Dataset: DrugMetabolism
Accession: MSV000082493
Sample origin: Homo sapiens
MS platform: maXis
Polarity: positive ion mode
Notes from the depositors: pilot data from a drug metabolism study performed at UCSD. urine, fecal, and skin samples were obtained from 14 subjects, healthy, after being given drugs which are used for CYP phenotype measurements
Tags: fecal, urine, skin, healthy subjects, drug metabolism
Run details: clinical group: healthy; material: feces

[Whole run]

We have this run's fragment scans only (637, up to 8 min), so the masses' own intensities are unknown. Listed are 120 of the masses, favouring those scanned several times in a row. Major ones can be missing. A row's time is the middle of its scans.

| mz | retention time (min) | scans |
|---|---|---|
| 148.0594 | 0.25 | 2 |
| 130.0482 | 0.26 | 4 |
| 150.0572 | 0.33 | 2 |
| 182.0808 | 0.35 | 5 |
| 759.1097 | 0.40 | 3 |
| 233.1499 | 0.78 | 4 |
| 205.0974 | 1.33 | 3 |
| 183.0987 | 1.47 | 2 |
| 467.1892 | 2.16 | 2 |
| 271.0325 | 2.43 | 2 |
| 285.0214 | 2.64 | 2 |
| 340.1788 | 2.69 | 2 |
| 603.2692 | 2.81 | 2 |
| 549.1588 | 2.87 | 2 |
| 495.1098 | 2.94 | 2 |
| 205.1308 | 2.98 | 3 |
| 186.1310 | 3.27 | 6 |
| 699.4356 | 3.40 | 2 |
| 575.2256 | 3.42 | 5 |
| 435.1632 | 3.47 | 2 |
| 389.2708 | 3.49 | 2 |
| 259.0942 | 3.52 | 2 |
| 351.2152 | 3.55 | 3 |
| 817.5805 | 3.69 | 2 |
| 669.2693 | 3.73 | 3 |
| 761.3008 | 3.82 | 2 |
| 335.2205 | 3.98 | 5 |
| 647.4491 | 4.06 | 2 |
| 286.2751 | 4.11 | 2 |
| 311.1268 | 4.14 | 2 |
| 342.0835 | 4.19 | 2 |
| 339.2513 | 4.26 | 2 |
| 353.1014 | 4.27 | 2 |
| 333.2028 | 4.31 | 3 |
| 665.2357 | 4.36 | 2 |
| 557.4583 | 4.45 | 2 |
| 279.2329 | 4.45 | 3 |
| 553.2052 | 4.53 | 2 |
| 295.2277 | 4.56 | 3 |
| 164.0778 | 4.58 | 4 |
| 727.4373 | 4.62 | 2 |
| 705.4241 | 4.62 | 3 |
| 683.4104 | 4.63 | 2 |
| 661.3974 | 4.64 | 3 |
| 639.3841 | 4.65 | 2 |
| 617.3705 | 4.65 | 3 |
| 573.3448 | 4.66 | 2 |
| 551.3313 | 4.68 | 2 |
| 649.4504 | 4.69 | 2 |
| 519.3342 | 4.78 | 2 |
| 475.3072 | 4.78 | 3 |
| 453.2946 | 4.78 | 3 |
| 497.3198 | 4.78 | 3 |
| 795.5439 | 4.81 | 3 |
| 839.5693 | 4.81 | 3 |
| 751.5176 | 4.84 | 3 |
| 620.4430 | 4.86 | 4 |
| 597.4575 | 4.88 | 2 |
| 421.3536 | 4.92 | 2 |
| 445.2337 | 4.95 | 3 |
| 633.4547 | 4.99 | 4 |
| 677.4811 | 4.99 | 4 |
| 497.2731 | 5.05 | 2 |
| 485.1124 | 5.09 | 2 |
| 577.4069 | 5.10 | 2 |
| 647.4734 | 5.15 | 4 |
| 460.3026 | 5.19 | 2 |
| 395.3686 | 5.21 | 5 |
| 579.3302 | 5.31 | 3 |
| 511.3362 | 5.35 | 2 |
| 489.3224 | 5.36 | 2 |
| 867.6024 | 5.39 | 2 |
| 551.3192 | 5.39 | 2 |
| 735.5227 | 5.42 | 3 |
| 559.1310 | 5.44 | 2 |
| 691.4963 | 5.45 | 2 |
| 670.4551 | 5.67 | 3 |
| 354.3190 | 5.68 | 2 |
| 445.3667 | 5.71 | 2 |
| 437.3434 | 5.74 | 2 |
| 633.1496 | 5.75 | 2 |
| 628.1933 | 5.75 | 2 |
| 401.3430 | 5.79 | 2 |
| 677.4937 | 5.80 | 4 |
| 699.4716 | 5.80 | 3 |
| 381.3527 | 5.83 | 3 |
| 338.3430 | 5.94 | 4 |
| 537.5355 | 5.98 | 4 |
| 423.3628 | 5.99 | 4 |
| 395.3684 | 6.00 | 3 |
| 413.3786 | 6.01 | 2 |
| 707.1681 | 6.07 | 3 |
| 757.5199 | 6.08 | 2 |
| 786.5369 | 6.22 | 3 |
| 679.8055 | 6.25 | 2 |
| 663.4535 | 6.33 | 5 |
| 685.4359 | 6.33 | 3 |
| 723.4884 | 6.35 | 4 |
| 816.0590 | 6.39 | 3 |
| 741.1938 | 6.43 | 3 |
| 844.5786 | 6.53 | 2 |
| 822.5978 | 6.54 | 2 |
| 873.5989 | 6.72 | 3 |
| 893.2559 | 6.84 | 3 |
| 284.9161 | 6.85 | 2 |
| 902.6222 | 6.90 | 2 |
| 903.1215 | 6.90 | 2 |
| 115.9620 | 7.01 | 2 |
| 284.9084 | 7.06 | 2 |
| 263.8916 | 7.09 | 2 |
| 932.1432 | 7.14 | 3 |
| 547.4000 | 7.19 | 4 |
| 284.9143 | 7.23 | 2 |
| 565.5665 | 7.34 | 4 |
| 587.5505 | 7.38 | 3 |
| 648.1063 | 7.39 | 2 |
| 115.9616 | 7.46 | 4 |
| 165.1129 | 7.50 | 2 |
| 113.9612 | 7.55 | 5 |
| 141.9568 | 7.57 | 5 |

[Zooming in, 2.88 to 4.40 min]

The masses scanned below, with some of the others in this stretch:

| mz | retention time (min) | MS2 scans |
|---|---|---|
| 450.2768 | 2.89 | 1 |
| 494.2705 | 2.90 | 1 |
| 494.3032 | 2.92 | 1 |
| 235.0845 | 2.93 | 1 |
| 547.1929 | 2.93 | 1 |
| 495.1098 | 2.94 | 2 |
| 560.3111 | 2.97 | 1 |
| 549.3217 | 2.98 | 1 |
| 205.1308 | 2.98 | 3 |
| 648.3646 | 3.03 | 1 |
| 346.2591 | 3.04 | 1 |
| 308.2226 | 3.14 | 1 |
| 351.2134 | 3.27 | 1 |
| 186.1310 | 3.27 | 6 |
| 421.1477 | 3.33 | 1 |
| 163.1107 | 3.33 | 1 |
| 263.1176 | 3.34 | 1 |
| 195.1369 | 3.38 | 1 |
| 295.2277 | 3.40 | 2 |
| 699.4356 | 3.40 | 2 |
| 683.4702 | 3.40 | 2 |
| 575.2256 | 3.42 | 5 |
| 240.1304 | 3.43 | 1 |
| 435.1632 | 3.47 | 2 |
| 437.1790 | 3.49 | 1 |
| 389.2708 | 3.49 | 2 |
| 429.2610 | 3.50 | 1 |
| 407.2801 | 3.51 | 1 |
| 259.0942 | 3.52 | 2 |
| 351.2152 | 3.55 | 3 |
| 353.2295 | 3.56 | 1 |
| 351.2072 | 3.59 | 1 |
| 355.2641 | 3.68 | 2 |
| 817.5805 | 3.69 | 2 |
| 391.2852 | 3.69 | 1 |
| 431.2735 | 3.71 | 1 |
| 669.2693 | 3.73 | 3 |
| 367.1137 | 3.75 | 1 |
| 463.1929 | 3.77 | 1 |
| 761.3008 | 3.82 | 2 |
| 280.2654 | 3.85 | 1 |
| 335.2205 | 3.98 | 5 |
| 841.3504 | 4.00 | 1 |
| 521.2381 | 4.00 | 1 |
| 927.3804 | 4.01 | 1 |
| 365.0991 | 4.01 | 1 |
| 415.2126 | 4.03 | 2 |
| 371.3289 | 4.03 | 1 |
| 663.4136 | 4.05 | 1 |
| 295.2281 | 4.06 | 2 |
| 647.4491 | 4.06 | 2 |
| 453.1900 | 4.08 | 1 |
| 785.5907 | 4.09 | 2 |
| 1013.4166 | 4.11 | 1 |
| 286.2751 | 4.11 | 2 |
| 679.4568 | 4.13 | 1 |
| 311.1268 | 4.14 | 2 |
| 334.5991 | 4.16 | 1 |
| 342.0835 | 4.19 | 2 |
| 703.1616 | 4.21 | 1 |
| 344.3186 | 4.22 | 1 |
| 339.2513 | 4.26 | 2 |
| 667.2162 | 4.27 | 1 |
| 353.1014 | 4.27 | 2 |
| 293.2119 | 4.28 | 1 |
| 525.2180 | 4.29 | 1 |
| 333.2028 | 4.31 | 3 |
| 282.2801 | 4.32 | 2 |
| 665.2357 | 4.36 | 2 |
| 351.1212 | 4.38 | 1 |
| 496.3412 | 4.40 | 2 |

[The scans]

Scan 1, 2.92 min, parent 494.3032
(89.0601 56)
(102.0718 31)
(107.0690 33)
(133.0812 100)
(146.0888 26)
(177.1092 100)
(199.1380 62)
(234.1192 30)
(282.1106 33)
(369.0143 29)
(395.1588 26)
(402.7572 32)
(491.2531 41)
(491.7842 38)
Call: Low-mass fragments fit 107.0690 C4H11O3+, 89.0601 C4H9O2+. Often a marker: 89.0601 (polyethylene glycol unit); isomers are possible.

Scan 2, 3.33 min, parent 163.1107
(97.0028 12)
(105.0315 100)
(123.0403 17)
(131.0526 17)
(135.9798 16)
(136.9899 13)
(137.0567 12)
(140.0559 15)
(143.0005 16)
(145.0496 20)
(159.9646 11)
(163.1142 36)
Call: Candidate ion formulas, none certain: C11H15O+, score 0.09.

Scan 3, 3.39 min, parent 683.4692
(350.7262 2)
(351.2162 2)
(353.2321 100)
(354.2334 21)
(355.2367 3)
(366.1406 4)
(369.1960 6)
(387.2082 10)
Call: Best ion formula, uncertain: C36H68NaO10+.

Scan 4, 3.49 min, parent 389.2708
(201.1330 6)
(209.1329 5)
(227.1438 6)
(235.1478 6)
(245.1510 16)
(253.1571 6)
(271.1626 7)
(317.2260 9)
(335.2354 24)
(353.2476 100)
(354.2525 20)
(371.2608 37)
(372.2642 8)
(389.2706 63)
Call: [M+H-H2O]+ of C24H38O5; best candidate, uncertain: 7-Ketodeoxycholic acid, CC(CCC(=O)O)C1CCC2C3C(=O)CC4CC(O)CCC4(C)C3CC(O)C12C. Class: Steroids and steroid derivatives.
Structure candidates, most likely first:
- 7-Ketodeoxycholic acid, CC(CCC(=O)O)C1CCC2C3C(=O)CC4CC(O)CCC4(C)C3CC(O)C12C as [M+H-H2O]+: 0.68
- CC(CCC(=O)O)C1CCC2C3=CCC4CC(O)CCC4(C)C3=CC(O)C21C as [M+H]+: 0.04
- other: 0.28
Peak formulas, by exact mass:
- m/z 209.1329 C16H17+
- m/z 227.1438 C16H19O+
- m/z 245.1510 C16H21O2+
- m/z 317.2260 C24H29+
- m/z 335.2354 C24H31O+ loss of 3 H2O
- m/z 353.2476 C24H33O2+ loss of 2 H2O
- m/z 389.2706 C24H37O4+ precursor

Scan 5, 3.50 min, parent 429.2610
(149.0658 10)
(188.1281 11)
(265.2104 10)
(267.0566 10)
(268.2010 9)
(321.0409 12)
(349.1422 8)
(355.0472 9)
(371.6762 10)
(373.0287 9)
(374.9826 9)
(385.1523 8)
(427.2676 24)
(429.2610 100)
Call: Ion formula C24H38NaO5+; adduct and structure open. Another ion of the same compound would help confirm this.

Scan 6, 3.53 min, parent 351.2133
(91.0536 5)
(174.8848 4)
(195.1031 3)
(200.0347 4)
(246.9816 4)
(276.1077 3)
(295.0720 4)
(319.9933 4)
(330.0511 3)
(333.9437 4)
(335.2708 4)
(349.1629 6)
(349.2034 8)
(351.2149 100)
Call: Best ion formula, uncertain: C20H31O5+. A better scan would help confirm this.

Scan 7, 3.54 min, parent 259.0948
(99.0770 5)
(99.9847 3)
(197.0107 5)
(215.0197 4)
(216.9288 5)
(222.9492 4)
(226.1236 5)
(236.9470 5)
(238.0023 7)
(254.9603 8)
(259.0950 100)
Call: Best ion formula, uncertain: C13H16NaO4+. A better scan would help confirm this.

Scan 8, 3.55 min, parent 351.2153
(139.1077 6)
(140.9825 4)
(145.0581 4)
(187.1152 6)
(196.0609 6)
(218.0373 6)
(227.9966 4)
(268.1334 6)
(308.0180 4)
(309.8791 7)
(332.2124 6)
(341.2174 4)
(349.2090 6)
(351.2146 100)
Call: Best ion formula, uncertain: C20H31O5+. A better scan would help confirm this.

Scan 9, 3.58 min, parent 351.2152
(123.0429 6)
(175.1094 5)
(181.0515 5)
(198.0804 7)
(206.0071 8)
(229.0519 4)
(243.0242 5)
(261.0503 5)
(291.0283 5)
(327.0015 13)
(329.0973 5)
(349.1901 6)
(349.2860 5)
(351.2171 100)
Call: Best ion formula, uncertain: C20H31O5+. A better scan would help confirm this.

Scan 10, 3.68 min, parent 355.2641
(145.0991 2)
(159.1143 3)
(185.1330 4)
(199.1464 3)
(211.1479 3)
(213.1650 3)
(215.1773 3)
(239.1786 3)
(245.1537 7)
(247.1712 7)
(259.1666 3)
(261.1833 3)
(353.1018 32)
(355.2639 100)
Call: Likely formula C24H38O4 ([M+H-2H2O]+, ion C24H35O2+).

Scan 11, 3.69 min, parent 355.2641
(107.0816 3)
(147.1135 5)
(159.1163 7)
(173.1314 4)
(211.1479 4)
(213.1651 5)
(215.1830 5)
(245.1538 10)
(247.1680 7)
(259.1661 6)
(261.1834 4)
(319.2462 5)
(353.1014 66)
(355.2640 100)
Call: Ion formula C24H35O2+; adduct and structure open. A better scan would help confirm this.

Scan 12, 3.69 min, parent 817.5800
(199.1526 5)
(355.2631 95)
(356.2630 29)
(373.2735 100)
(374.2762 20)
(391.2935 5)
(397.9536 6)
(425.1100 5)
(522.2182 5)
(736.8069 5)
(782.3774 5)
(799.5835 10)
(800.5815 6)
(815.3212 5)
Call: Best ion formula, uncertain: C48H81O10+.
Peak formulas, by exact mass:
- m/z 355.2631 C24H35O2+
- m/z 373.2735 C24H37O3+

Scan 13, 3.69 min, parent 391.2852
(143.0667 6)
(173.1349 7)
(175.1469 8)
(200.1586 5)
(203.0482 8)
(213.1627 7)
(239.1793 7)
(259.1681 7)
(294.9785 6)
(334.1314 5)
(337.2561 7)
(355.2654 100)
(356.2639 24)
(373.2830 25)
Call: Likely formula C24H38O4 ([M+H]+, ion C24H39O4+).

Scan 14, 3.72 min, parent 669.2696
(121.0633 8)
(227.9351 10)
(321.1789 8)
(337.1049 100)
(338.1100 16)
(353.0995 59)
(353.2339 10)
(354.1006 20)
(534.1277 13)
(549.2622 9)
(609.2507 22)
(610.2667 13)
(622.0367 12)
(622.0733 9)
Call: Losses from the precursor: C2H4O2 to 609.2507.

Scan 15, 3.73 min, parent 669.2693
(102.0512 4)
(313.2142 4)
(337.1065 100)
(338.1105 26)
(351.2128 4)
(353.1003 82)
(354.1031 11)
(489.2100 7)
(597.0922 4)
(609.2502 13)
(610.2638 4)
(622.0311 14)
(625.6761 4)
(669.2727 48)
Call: Losses from the precursor: C2H4O2 to 609.2502. Candidate ion formulas, none certain: C32H45O15+, score 0.09.

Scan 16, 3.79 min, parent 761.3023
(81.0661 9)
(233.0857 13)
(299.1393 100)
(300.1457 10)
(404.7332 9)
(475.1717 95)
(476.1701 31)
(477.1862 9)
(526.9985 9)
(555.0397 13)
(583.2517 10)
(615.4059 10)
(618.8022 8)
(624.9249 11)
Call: [M+H]+ of C39H44N4O12; a weak lead is Bilirubin glucuronide, C=CC1=C(C)C(=Cc2[nH]c(Cc3[nH]c(C=C4NC(=O)C(C)=C4C=C)c(C)c3CCC(=O)O)c(CCC(=O)OC3OC(C(=O)O)C(O)C(O)C3O)c2C)NC1=O or something close to it. Class: Tetrapyrroles and derivatives. A better scan would help confirm this.
Structure candidates for C39H44N4O12 [M+H]+, most likely first:
- Bilirubin glucuronide, C=CC1=C(C)C(=Cc2[nH]c(Cc3[nH]c(C=C4NC(=O)C(C)=C4C=C)c(C)c3CCC(=O)O)c(CCC(=O)OC3OC(C(=O)O)C(O)C(O)C3O)c2C)NC1=O: 0.19
- mono(glucosyluronic acid)bilirubin, C=CC1=C(C)C(=Cc2[nH]c(Cc3[nH]c(C=C4NC(=O)C(C)=C4C=C)c(C)c3CCC(=O)OC3OC(C(=O)O)C(O)C(O)C3O)c(CCC(=O)O)c2C)NC1=O: 0.17
- other: 0.64
Peak formulas, by exact mass:
- m/z 233.0857 C7H13N4O5+

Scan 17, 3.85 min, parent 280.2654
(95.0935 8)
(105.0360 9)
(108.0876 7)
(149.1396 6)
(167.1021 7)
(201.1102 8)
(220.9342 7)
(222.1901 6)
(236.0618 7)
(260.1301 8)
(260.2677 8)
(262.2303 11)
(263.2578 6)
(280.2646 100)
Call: Best ion formula, uncertain: C18H34NO+. A better scan would help confirm this.

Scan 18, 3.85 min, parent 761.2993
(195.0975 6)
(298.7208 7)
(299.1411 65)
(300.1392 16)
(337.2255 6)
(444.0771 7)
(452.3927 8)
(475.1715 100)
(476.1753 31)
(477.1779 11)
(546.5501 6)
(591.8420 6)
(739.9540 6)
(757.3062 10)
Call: Likely formula C39H44N4O12 ([M+H]+, ion C39H45N4O12+). Class: Tetrapyrroles and derivatives. A better scan would help confirm this.
Structure candidates for C39H44N4O12 [M+H]+, most likely first:
- Bilirubin glucuronide, C=CC1=C(C)C(=Cc2[nH]c(Cc3[nH]c(C=C4NC(=O)C(C)=C4C=C)c(C)c3CCC(=O)O)c(CCC(=O)OC3OC(C(=O)O)C(O)C(O)C3O)c2C)NC1=O: 0.16
- mono(glucosyluronic acid)bilirubin, C=CC1=C(C)C(=Cc2[nH]c(Cc3[nH]c(C=C4NC(=O)C(C)=C4C=C)c(C)c3CCC(=O)OC3OC(C(=O)O)C(O)C(O)C3O)c(CCC(=O)O)c2C)NC1=O: 0.09
- C=CC1=C(C)C(=Cc2[nH]c(Cc3[nH]c(C=C4NC(=O)C(C)=C4C=C)c(C)c3CCC(=O)O)c(CCC(=O)OC3C(O)OC(C(=O)O)C(O)C3O)c2C)NC1=O: 0.09
- C=CC1=C(C)C(=Cc2[nH]c(Cc3[nH]c(C=C4NC(=O)C(C)=C4C=C)c(C)c3CCC(=O)OC3C(O)C(O)OC(C(=O)O)C3O)c(CCC(=O)O)c2C)NC1=O: 0.03
- other: 0.63
Peak formulas, by exact mass:
- m/z 195.0975 C6H15N2O5+

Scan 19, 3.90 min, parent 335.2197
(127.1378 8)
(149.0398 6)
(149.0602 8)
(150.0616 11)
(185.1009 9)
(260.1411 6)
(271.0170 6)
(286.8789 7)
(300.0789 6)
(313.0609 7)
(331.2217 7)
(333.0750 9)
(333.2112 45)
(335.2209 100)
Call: Best ion formula, uncertain: C18H32NaO4+. A better scan would help confirm this.

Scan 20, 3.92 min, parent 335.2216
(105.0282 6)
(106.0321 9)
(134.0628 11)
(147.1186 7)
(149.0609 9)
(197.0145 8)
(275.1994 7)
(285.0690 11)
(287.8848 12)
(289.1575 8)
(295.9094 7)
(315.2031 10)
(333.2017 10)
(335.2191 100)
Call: Best ion formula, uncertain: C18H32NaO4+. A better scan would help confirm this.

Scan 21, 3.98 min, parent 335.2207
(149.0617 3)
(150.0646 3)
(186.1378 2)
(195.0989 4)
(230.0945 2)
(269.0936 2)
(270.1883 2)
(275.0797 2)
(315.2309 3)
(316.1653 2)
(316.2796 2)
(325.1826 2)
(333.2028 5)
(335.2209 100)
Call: Best ion formula, uncertain: C18H32NaO4+. A better scan would help confirm this.

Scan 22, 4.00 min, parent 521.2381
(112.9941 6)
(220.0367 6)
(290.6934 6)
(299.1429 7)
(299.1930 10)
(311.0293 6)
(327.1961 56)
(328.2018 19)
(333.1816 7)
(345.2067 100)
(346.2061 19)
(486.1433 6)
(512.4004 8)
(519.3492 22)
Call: Likely formula C27H36O10 ([M+H]+, ion C27H37O10+). A better scan would help confirm this.
Structure candidates for C27H36O10 [M+H]+, most likely first:
- CCCCCc1cc(O)c2c(c1)OC(C)(C)C1CCC(C(=O)OC3OC(C(=O)O)C(O)C(O)C3O)=CC21: 0.28
- other: 0.72
Peak formulas, by exact mass:
- m/z 327.1961 C21H27O3+
- m/z 345.2067 C21H29O4+

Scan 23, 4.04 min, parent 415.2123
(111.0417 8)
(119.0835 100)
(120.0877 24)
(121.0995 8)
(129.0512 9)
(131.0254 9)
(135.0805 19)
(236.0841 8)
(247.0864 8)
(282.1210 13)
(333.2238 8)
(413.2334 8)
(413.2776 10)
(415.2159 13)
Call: Likely formula C24H30O6 ([M+H]+, ion C24H31O6+).
Peak formulas, by exact mass:
- m/z 119.0835 C9H11+
- m/z 121.0995 C9H13+
- m/z 135.0805 C9H11O+

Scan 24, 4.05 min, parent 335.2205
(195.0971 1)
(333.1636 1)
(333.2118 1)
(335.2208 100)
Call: Best ion formula, uncertain: C18H32NaO4+. A better scan would help confirm this.

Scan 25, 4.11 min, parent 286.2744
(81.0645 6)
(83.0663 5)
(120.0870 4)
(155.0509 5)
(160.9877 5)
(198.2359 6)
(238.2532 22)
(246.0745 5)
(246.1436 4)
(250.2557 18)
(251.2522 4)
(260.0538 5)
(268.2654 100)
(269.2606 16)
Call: Ion formula C17H36NO2+; adduct and structure open. A better scan would help confirm this.

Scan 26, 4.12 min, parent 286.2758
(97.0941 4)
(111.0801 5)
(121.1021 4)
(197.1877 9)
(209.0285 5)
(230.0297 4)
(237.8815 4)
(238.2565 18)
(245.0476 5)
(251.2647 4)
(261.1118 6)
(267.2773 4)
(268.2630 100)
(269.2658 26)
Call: Ion formula C17H36NO2+; adduct and structure open. A better scan would help confirm this.
Peak formulas, by exact mass:
- m/z 111.0801 C7H11O+
- m/z 121.1021 C9H13+
- m/z 197.1877 C13H25O+ loss of C4H11NO
- m/z 268.2630 C17H34NO+ loss of H2O

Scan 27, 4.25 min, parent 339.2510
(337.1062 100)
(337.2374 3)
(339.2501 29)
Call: Best ion formula, uncertain: C18H36NaO4+. A better scan would help confirm this. Some main peaks are unassigned, so the spectrum may be mixed.

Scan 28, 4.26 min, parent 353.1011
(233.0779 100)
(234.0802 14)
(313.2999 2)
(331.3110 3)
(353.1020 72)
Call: Likely formula C18H18O6 ([M+Na]+, ion C18H18NaO6+). A better scan would help confirm this.
Structure candidates for C18H18O6 [M+Na]+, most likely first:
- O=C(OCCOCCOC(=O)c1ccccc1O)c1ccccc1 (in silico): 0.18
- other: 0.82

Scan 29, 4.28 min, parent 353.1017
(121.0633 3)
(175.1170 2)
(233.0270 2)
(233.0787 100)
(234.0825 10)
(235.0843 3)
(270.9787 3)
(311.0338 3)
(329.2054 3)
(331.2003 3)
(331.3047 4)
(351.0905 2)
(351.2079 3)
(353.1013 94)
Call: Likely formula C18H18O6 ([M+Na]+, ion C18H18NaO6+). A better scan would help confirm this.
Structure candidates for C18H18O6 [M+Na]+, most likely first:
- O=C(OCCOCCOC(=O)c1ccccc1O)c1ccccc1 (in silico): 0.18
- other: 0.82

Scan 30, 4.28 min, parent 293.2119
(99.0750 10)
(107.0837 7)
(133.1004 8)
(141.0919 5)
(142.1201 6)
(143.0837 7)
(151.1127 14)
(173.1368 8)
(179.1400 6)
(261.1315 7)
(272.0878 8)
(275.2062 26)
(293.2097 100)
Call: Ion formula C18H29O3+; adduct and structure open. A better scan would help confirm this.

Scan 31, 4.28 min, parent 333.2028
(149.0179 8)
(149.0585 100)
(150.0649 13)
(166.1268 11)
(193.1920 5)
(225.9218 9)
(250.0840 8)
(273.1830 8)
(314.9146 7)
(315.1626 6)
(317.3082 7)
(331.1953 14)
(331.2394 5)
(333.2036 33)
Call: Best ion formula, uncertain: C20H29O4+. A better scan would help confirm this.
Peak formulas, by exact mass:
- m/z 149.0585 C9H9O2+
- m/z 273.1830 C18H25O2+ loss of C2H4O2
- m/z 333.2036 C20H29O4+ precursor

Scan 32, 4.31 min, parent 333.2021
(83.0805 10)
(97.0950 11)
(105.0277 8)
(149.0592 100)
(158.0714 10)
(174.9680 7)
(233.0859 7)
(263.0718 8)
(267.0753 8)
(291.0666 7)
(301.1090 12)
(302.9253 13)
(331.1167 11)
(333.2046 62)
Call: Best ion formula, uncertain: C20H29O4+. A better scan would help confirm this.
Peak formulas, by exact mass:
- m/z 149.0592 C9H9O2+
- m/z 333.2046 C20H29O4+ precursor

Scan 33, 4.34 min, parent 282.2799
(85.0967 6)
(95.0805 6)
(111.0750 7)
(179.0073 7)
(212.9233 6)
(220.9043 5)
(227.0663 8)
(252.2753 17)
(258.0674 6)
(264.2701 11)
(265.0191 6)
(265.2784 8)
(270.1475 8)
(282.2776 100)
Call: Ion formula C18H36NO+; adduct and structure open. A better scan would help confirm this.

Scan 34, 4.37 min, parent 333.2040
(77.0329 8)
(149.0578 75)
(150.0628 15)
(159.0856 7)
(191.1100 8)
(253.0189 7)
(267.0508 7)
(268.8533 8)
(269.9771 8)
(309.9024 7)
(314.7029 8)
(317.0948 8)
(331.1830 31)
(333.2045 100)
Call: Best ion formula, uncertain: C20H29O4+. A better scan would help confirm this.

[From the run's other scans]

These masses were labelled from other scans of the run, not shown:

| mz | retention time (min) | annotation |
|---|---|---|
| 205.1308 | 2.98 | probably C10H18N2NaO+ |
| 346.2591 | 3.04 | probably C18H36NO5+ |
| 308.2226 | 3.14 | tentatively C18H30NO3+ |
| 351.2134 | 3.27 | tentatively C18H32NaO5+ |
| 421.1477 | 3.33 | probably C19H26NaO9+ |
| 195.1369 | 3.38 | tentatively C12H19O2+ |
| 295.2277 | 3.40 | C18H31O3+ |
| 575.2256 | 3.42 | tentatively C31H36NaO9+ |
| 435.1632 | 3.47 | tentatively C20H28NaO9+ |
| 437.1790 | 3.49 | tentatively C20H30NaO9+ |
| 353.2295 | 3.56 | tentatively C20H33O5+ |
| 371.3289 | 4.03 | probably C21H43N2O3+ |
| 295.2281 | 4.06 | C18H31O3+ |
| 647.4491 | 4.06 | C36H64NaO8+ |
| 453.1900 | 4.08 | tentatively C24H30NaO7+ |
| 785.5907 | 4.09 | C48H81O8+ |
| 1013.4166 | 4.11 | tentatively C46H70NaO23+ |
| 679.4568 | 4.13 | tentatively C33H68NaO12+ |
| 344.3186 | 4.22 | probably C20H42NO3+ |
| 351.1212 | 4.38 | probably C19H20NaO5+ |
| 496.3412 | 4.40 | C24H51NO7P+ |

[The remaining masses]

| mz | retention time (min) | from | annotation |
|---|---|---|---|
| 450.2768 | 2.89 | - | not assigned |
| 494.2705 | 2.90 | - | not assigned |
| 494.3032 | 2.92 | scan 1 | not assigned |
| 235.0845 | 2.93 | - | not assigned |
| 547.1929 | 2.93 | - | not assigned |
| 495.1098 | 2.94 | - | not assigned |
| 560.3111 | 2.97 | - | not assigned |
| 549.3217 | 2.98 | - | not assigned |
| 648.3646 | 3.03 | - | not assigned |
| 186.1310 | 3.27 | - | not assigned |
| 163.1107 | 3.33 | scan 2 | not assigned |
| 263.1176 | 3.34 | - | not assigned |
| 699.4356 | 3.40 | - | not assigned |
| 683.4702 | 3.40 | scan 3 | tentatively C36H68NaO10+ |
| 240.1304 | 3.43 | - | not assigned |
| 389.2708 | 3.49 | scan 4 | tentatively 7-Ketodeoxycholic acid, C24H38O5 [M+H-H2O]+ |
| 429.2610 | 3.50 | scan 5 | probably C24H38NaO5+ |
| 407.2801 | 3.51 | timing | probably [M+H]+ of the molecule that gives 389.2708 (tentatively 7-Ketodeoxycholic acid) |
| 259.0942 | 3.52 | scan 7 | tentatively C13H16NaO4+ |
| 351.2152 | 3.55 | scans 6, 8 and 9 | tentatively C20H31O5+ |
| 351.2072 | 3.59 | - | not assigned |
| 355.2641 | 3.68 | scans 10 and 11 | probably C24H38O4 [M+H-2H2O]+ |
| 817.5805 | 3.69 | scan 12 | tentatively C48H81O10+ |
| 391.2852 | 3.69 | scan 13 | probably C24H38O4 [M+H]+ |
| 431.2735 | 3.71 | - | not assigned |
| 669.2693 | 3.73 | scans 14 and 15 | not assigned |
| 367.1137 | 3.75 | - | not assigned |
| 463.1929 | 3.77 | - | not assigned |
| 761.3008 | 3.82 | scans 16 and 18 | tentatively Bilirubin glucuronide or an isomer, C39H44N4O12 [M+H]+ |
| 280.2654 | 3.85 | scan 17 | tentatively C18H34NO+ |
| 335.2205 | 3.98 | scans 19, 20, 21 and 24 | tentatively C18H32NaO4+ |
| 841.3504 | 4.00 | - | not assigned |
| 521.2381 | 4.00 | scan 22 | probably C27H36O10 [M+H]+ |
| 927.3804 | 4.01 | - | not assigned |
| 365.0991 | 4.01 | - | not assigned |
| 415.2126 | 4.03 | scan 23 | probably C24H30O6 [M+H]+ |
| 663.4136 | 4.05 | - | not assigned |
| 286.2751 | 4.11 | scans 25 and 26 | probably C17H36NO2+ |
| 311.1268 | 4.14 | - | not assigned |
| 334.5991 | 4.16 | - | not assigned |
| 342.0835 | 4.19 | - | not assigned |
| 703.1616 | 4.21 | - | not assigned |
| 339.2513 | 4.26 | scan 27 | tentatively C18H36NaO4+ (the spectrum may be mixed) |
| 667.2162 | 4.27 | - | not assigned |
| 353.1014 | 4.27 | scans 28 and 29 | probably C18H18O6 [M+Na]+ |
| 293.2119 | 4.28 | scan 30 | probably C18H29O3+ |
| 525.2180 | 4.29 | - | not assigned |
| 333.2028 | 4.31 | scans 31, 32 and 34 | tentatively C20H29O4+ |
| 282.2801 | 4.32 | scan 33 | probably C18H36NO+ |
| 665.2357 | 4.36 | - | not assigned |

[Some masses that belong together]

- At 3.49 min, 2 masses probably come from one molecule, tentatively 7-Ketodeoxycholic acid (C24H38O5): 389.2708 [M+H-H2O]+ and 407.2801 [M+H]+.